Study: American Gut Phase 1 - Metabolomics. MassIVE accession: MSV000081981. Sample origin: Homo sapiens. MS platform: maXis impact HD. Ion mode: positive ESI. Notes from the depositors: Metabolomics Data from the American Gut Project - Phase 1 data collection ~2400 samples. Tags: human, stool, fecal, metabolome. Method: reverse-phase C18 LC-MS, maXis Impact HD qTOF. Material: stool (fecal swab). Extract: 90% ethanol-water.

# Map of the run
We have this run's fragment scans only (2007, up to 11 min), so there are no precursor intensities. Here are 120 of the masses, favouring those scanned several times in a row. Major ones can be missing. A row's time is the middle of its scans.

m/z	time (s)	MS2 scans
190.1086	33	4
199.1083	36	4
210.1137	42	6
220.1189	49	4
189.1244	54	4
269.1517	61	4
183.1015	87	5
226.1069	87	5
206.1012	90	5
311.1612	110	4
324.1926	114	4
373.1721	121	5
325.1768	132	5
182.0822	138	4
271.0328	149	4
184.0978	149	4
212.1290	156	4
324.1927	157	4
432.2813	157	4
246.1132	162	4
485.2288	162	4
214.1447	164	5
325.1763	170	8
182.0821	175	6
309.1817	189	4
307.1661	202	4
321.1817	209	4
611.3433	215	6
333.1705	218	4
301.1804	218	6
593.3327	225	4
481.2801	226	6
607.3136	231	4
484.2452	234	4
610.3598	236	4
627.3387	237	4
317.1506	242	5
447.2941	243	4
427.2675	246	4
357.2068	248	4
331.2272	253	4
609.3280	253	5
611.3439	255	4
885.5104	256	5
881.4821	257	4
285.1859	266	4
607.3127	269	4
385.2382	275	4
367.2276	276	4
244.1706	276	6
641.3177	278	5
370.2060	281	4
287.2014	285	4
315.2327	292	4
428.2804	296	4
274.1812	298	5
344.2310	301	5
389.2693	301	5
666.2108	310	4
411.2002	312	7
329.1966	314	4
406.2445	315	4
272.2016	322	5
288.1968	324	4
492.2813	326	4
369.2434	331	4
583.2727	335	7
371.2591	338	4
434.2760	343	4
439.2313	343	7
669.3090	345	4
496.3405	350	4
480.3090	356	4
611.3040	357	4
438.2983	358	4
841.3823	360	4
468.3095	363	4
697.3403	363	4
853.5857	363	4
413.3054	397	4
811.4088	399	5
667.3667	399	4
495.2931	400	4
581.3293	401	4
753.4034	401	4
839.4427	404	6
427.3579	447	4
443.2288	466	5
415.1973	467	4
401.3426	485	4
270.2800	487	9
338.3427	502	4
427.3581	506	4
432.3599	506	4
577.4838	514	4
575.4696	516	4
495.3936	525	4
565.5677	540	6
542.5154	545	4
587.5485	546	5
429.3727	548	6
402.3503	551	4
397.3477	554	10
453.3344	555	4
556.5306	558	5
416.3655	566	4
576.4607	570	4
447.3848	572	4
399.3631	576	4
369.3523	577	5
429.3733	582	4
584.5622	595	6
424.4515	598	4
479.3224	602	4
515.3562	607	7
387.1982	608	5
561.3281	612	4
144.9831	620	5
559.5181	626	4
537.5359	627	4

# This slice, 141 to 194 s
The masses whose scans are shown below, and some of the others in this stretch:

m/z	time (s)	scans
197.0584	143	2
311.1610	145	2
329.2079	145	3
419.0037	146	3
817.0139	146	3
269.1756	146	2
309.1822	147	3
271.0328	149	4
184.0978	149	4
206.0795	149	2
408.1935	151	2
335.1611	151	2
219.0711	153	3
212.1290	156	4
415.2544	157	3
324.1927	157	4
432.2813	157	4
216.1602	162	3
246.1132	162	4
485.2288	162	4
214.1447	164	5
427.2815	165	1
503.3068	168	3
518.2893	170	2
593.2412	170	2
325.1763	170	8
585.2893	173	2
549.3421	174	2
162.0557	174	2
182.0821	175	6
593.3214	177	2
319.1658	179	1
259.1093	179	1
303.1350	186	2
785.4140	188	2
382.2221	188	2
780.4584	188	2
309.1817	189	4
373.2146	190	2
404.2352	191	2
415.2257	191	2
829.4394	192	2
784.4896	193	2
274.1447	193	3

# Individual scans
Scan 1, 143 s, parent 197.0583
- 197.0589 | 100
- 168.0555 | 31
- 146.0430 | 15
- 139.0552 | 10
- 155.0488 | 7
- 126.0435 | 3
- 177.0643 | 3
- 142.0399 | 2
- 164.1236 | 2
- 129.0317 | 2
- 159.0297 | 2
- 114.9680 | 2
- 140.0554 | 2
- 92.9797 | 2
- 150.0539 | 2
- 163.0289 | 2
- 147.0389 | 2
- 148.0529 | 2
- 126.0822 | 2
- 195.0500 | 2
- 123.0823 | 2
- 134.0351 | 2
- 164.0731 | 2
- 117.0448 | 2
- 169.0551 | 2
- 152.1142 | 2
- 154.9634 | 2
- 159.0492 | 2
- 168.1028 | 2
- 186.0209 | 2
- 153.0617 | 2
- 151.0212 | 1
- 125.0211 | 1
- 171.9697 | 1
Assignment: Ion formula probably C11H10NaO2+. Another ion of the same compound would help confirm this. Estimated probability 0.64.
Fragment ions: 129.0317: C7H6NaO+ loss of C4H4O; 139.0552: C11H7+; 168.0555: C10H9NaO+•; 197.0589: C11H10NaO2+ (precursor)

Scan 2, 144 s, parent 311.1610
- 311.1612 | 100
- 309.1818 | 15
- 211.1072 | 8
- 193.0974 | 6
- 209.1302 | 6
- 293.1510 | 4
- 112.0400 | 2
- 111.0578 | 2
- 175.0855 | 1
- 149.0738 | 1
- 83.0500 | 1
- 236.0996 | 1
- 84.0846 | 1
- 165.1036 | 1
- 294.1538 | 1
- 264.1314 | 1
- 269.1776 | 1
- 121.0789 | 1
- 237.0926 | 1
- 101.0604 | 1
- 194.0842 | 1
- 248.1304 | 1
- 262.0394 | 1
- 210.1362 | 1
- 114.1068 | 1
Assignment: Ion formula probably C15H23N2O5+. Another ion of the same compound would help confirm this.

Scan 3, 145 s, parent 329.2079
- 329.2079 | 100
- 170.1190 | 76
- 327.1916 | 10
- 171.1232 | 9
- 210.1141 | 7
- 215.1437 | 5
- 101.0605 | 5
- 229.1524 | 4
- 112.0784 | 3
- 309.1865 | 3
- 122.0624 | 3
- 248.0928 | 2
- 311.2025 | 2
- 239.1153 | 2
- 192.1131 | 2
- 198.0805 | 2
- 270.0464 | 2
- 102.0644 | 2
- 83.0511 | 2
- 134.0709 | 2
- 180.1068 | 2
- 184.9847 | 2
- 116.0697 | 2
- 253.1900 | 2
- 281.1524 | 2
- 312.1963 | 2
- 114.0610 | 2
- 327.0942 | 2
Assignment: Low-mass fragments fit 170.1190 C9H16NO2+, 101.0605 C5H9O2+. Candidate ion formulas, none certain: C16H29N2O5+, score 0.19.

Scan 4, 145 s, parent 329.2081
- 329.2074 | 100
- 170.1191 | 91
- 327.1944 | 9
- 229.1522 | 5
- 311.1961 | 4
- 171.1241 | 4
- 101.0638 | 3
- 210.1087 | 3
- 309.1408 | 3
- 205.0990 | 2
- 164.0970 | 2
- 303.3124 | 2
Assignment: Low-mass fragments fit 170.1191 C9H16NO2+. Candidate ion formulas, none certain: C16H29N2O5+, score 0.70. The first would be C16H28N2O5 as [M+H]+.

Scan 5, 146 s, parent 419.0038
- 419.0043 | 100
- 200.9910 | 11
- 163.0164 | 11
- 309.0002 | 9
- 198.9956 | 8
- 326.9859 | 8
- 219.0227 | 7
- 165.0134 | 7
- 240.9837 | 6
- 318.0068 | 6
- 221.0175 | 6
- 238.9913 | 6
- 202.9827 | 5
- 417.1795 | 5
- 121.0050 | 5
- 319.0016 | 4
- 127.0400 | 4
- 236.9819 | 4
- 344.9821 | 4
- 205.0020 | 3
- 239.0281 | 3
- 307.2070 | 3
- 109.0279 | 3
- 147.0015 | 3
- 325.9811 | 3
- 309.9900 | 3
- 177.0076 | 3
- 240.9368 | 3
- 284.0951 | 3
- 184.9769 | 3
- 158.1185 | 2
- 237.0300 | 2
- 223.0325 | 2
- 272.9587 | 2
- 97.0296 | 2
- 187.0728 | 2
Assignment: Composition C12H19Cl3NaO8+; not identified further. Another ion of the same compound would help confirm this.

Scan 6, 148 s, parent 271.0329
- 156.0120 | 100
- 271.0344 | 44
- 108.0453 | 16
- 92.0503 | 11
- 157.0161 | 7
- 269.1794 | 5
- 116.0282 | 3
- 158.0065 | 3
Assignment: C9H10N4O2S2, seen as [M+H]+. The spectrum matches sulfamethizole, Cc1nnc(NS(=O)(=O)c2ccc(N)cc2)s1 (MSI level 2).
Fragment ions: 92.0503: C6H6N+ (*c1ccc(N)cc1); 108.0453: C6H6NO+; 116.0282: C3H6N3S+; 156.0120: C6H6NO2S+ (*S(=O)(=O)c1ccc(N)cc1); 271.0344: C9H11N4O2S2+ (precursor)

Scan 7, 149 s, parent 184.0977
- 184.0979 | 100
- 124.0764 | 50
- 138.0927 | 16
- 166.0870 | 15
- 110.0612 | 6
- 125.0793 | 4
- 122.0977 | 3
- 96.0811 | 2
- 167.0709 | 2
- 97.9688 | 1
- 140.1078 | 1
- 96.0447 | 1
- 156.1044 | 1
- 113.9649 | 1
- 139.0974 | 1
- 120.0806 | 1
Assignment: Likely formula C9H13NO3 ([M+H]+, ion C9H14NO3+). Estimated probability 0.91.
Fragment ions: 96.0811: C6H10N+ loss of C3H4O3; 110.0612: C6H8NO+ loss of C3H6O2; 122.0977: C8H12N+ loss of CH2O3; 124.0764: C7H10NO+ loss of C2H4O2; 138.0927: C8H12NO+ loss of CH2O2; 166.0870: C9H12NO2+ loss of H2O; 184.0979: C9H14NO3+ (precursor)
Structure candidates for C9H13NO3 [M+H]+, most likely first: CC1(C)OC(=O)C2C(=O)NCCC21, p=7%; O=C(O)CC12CCCN1C(=O)CC2 (in silico), p=4%; none of these, p=89%

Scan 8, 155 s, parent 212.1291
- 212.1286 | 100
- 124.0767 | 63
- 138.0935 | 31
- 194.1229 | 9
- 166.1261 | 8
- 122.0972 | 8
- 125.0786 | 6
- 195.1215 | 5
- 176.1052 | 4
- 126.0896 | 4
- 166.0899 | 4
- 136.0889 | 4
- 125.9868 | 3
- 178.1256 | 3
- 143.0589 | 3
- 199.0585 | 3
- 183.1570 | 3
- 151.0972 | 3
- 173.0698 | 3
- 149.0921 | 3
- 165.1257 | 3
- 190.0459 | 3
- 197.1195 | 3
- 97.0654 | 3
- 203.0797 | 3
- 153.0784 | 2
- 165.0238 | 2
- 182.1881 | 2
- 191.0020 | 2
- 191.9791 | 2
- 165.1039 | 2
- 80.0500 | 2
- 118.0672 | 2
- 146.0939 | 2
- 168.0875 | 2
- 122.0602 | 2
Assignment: Composition C11H18NO3+; not identified further. Estimated probability 0.91.
Fragment ions: 97.0654: C6H9O+; 122.0972: C8H12N+ loss of C3H6O3; 124.0767: C7H10NO+ loss of C4H8O2; 212.1286: C11H18NO3+ (precursor)

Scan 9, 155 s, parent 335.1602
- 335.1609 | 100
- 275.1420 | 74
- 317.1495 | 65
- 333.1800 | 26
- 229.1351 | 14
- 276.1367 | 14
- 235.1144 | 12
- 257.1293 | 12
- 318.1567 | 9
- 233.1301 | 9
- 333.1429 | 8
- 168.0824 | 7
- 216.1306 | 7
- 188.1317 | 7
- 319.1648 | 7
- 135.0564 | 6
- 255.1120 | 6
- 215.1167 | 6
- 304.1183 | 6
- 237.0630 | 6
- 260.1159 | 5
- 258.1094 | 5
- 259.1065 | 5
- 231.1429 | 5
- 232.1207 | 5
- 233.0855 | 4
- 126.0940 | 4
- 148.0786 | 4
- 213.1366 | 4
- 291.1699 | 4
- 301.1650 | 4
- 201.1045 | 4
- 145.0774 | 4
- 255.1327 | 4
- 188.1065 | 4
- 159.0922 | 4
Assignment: Ion formula probably C17H23N2O5+. Estimated probability 0.61.
Fragment ions: 135.0564: C7H7N2O+; 145.0774: C9H9N2+; 159.0922: C10H11N2+; 168.0824: C12H10N+; 229.1351: C14H17N2O+; 233.1301: C13H17N2O2+; 257.1293: C15H17N2O2+ loss of C2H6O3; 275.1420: C15H19N2O3+ loss of C2H4O2; 276.1367: C16H20O4+•; 304.1183: C16H18NO5+ loss of CH5N; 335.1609: C17H23N2O5+ (precursor)

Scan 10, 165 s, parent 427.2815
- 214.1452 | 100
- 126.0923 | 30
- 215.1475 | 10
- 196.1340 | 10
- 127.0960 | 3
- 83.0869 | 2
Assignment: Composition C22H39N2O6+; not identified further. Estimated probability 0.96.
Fragment ions: 126.0923: C7H12NO+; 196.1340: C11H18NO2+; 214.1452: C11H20NO3+

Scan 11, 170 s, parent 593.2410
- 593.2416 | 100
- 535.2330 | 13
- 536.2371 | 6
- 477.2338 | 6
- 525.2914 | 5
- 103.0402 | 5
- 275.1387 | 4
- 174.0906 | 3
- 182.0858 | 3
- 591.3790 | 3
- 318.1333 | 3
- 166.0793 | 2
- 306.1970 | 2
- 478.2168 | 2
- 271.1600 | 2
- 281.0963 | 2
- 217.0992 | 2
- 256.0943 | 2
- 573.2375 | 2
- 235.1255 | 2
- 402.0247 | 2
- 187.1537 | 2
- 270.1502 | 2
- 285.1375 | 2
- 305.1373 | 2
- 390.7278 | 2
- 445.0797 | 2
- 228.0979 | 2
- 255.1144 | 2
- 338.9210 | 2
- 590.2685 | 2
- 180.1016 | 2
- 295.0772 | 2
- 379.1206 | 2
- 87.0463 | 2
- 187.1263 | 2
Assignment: Mass differences fit HF to 573.2375. Low-mass fragments fit 103.0402 C4H7O3+.

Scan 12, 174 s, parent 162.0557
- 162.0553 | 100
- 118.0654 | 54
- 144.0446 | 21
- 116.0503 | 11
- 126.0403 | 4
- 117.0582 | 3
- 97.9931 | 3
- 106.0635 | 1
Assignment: Likely formula C9H7NO2 ([M+H]+, ion C9H8NO2+). Estimated probability 0.99.
Fragment ions: 116.0503: C8H6N+ loss of CH2O2; 118.0654: C8H8N+ loss of CO2; 144.0446: C9H6NO+ loss of H2O; 162.0553: C9H8NO2+ (precursor)

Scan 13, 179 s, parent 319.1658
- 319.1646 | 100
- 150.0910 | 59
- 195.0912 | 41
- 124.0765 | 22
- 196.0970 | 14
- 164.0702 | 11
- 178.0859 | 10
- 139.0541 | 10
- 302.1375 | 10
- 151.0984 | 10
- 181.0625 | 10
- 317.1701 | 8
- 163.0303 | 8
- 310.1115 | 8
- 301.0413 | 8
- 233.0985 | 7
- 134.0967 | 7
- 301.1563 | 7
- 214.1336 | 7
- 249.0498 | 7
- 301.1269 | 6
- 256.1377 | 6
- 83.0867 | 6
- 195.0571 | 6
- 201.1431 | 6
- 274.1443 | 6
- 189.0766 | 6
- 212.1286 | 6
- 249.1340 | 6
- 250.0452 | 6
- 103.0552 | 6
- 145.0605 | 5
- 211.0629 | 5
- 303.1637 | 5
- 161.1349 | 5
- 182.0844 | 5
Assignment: Mass differences fit H2O to 301.1563, CH3NO to 274.1443. Low-mass fragments fit 134.0967 C9H12N+, 124.0765 C7H10NO+, 103.0552 C8H7+, 83.0867 C6H11+.

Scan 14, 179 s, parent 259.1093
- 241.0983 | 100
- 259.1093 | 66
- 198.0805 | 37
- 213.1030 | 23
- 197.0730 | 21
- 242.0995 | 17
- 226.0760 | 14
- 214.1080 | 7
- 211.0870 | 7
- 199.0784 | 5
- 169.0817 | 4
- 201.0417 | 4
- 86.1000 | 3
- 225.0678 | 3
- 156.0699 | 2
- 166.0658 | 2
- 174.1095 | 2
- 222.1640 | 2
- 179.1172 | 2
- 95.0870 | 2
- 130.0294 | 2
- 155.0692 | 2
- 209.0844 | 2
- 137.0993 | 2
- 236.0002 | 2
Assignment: Likely formula C14H14N2O3 ([M+H]+, ion C14H15N2O3+). Estimated probability 0.88.
Fragment ions: 197.0730: C12H9N2O+ loss of C2H6O2; 198.0805: C12H10N2O+•; 211.0870: C13H11N2O+ loss of CH4O2; 213.1030: C13H13N2O+ loss of CH2O2; 226.0760: C13H10N2O2+•; 241.0983: C14H13N2O2+ loss of H2O; 259.1093: C14H15N2O3+ (precursor)
Structure candidates for C14H14N2O3 [M+H]+, most likely first: 1-(4-methoxy-9H-pyrido[3,4-b]indol-1-yl)ethane-1,2-diol, COc1cnc(C(O)CO)c2[nH]c3ccccc3c12, p=13%; none of these, p=87%

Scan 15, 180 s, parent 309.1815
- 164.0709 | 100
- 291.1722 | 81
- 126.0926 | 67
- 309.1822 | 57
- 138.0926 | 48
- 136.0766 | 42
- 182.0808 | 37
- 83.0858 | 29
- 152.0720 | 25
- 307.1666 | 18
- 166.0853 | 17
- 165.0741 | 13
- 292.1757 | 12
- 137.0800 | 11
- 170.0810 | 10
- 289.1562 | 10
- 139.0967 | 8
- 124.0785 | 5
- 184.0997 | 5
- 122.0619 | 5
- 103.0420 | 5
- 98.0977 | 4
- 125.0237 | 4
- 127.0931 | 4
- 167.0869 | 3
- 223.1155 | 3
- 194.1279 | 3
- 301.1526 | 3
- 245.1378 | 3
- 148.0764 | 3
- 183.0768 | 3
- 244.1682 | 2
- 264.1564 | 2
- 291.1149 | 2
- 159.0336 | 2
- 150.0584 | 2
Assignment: Composition C16H25N2O4+; not identified further. Estimated probability 0.94.
Fragment ions: 83.0858: C6H11+; 98.0977: C6H12N+; 126.0926: C7H12NO+; 136.0766: C8H10NO+; 138.0926: C8H12NO+; 152.0720: C8H10NO2+; 164.0709: C9H10NO2+; 291.1722: C16H23N2O3+ loss of H2O; 309.1822: C16H25N2O4+ (precursor)

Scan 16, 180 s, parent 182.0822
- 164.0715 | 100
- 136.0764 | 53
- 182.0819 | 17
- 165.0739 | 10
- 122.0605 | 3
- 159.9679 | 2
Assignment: Composition C9H12NO3+; not identified further. Estimated probability 1.00.
Fragment ions: 136.0764: C8H10NO+ loss of CH2O2; 164.0715: C9H10NO2+ loss of H2O; 182.0819: C9H12NO3+ (precursor)

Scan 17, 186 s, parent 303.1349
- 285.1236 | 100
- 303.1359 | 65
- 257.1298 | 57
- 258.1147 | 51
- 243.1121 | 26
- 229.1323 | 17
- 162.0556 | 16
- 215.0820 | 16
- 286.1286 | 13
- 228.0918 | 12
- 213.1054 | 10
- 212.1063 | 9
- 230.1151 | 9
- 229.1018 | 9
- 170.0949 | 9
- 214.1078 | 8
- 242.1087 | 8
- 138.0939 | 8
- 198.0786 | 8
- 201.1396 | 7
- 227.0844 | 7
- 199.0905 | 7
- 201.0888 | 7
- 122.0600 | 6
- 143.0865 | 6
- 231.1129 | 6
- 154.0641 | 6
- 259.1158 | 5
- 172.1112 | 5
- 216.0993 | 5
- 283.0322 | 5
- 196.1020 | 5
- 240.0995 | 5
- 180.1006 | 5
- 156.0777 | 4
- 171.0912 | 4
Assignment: Composition C16H19N2O4+; not identified further. Estimated probability 0.95.
Fragment ions: 122.0600: C7H8NO+; 143.0865: C11H11+; 162.0556: C9H8NO2+; 201.0888: C8H13N2O4+; 201.1396: C13H17N2+; 214.1078: C10H16NO4+ loss of C6H3N; 215.0820: C12H11N2O2+ loss of C4H8O2; 228.0918: C13H12N2O2+•; 231.1129: C13H15N2O2+ loss of C3H4O2; 257.1298: C15H17N2O2+ loss of CH2O2; 258.1147: C15H16NO3+ loss of CH3NO; 285.1236: C16H17N2O3+ loss of H2O; 303.1359: C16H19N2O4+ (precursor)

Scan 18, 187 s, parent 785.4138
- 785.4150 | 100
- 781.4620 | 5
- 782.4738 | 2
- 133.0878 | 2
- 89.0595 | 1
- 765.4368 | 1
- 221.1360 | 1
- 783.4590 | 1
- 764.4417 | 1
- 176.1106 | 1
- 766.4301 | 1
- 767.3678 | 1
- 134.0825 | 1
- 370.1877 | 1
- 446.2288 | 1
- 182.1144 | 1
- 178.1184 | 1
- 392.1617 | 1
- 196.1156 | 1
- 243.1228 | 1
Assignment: Low-mass fragments fit 134.0825 C5H12NO3+, 89.0595 C4H9O2+.

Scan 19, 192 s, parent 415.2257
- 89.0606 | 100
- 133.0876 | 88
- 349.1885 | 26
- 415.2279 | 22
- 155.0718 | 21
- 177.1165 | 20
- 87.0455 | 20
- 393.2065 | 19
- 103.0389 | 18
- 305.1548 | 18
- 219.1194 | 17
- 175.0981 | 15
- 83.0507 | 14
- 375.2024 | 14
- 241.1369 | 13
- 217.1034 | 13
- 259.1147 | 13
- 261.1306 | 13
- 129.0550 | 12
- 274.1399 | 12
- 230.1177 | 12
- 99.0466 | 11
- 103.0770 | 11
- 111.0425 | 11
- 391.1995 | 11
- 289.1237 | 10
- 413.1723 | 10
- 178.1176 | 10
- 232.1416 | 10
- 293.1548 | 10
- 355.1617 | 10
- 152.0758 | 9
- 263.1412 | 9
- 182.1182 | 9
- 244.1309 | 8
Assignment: Low-mass fragments fit 155.0718 C8H11O3+, 103.0389 C4H7O3+, 89.0606 C4H9O2+.

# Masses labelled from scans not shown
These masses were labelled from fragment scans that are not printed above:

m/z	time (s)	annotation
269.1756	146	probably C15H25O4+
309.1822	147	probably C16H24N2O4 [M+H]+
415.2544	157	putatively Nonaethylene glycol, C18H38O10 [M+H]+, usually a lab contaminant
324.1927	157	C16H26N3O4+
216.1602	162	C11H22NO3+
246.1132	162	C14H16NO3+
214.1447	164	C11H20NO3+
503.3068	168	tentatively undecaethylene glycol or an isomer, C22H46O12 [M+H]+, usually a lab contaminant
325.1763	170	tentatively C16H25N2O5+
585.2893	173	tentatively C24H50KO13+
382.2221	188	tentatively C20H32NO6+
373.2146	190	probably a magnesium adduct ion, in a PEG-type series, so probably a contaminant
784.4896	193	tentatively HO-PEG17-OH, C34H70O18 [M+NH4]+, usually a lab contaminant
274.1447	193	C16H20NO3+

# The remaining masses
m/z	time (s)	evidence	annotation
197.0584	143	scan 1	tentatively C11H10NaO2+
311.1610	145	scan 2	tentatively C15H23N2O5+
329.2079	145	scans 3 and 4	unassigned
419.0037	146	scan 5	probably C12H19Cl3NaO8+
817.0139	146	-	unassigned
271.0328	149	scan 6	putatively sulfamethizole, C9H10N4O2S2 [M+H]+, often an added standard
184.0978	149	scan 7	probably C9H13NO3 [M+H]+
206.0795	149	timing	probably [M+Na]+ of the molecule that gives 184.0978 (C9H13NO3)
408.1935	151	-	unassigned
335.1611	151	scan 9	tentatively C17H23N2O5+
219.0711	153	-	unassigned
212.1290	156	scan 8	C11H18NO3+
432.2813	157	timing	probably [M+NH4]+ of the molecule that gives 415.2544 (putatively Nonaethylene glycol), usually a lab contaminant
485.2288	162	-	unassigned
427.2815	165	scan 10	C22H39N2O6+
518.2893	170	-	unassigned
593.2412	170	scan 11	unassigned
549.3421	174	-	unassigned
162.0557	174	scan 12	probably C9H7NO2 [M+H]+
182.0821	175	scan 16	C9H12NO3+
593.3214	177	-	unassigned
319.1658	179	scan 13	unassigned
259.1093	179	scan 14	probably C14H14N2O3 [M+H]+
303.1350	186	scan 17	C16H19N2O4+
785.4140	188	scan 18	unassigned
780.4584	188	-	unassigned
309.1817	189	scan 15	C16H25N2O4+
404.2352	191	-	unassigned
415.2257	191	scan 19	unassigned
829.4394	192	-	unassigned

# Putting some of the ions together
- At 149 s, 2 masses probably come from one molecule, C9H13NO3: 184.0978 [M+H]+ and 206.0795 [M+Na]+.
- At 157 s, 2 masses probably come from one molecule, putatively Nonaethylene glycol (C18H38O10), usually a lab contaminant: 415.2544 [M+H]+ and 432.2813 [M+NH4]+.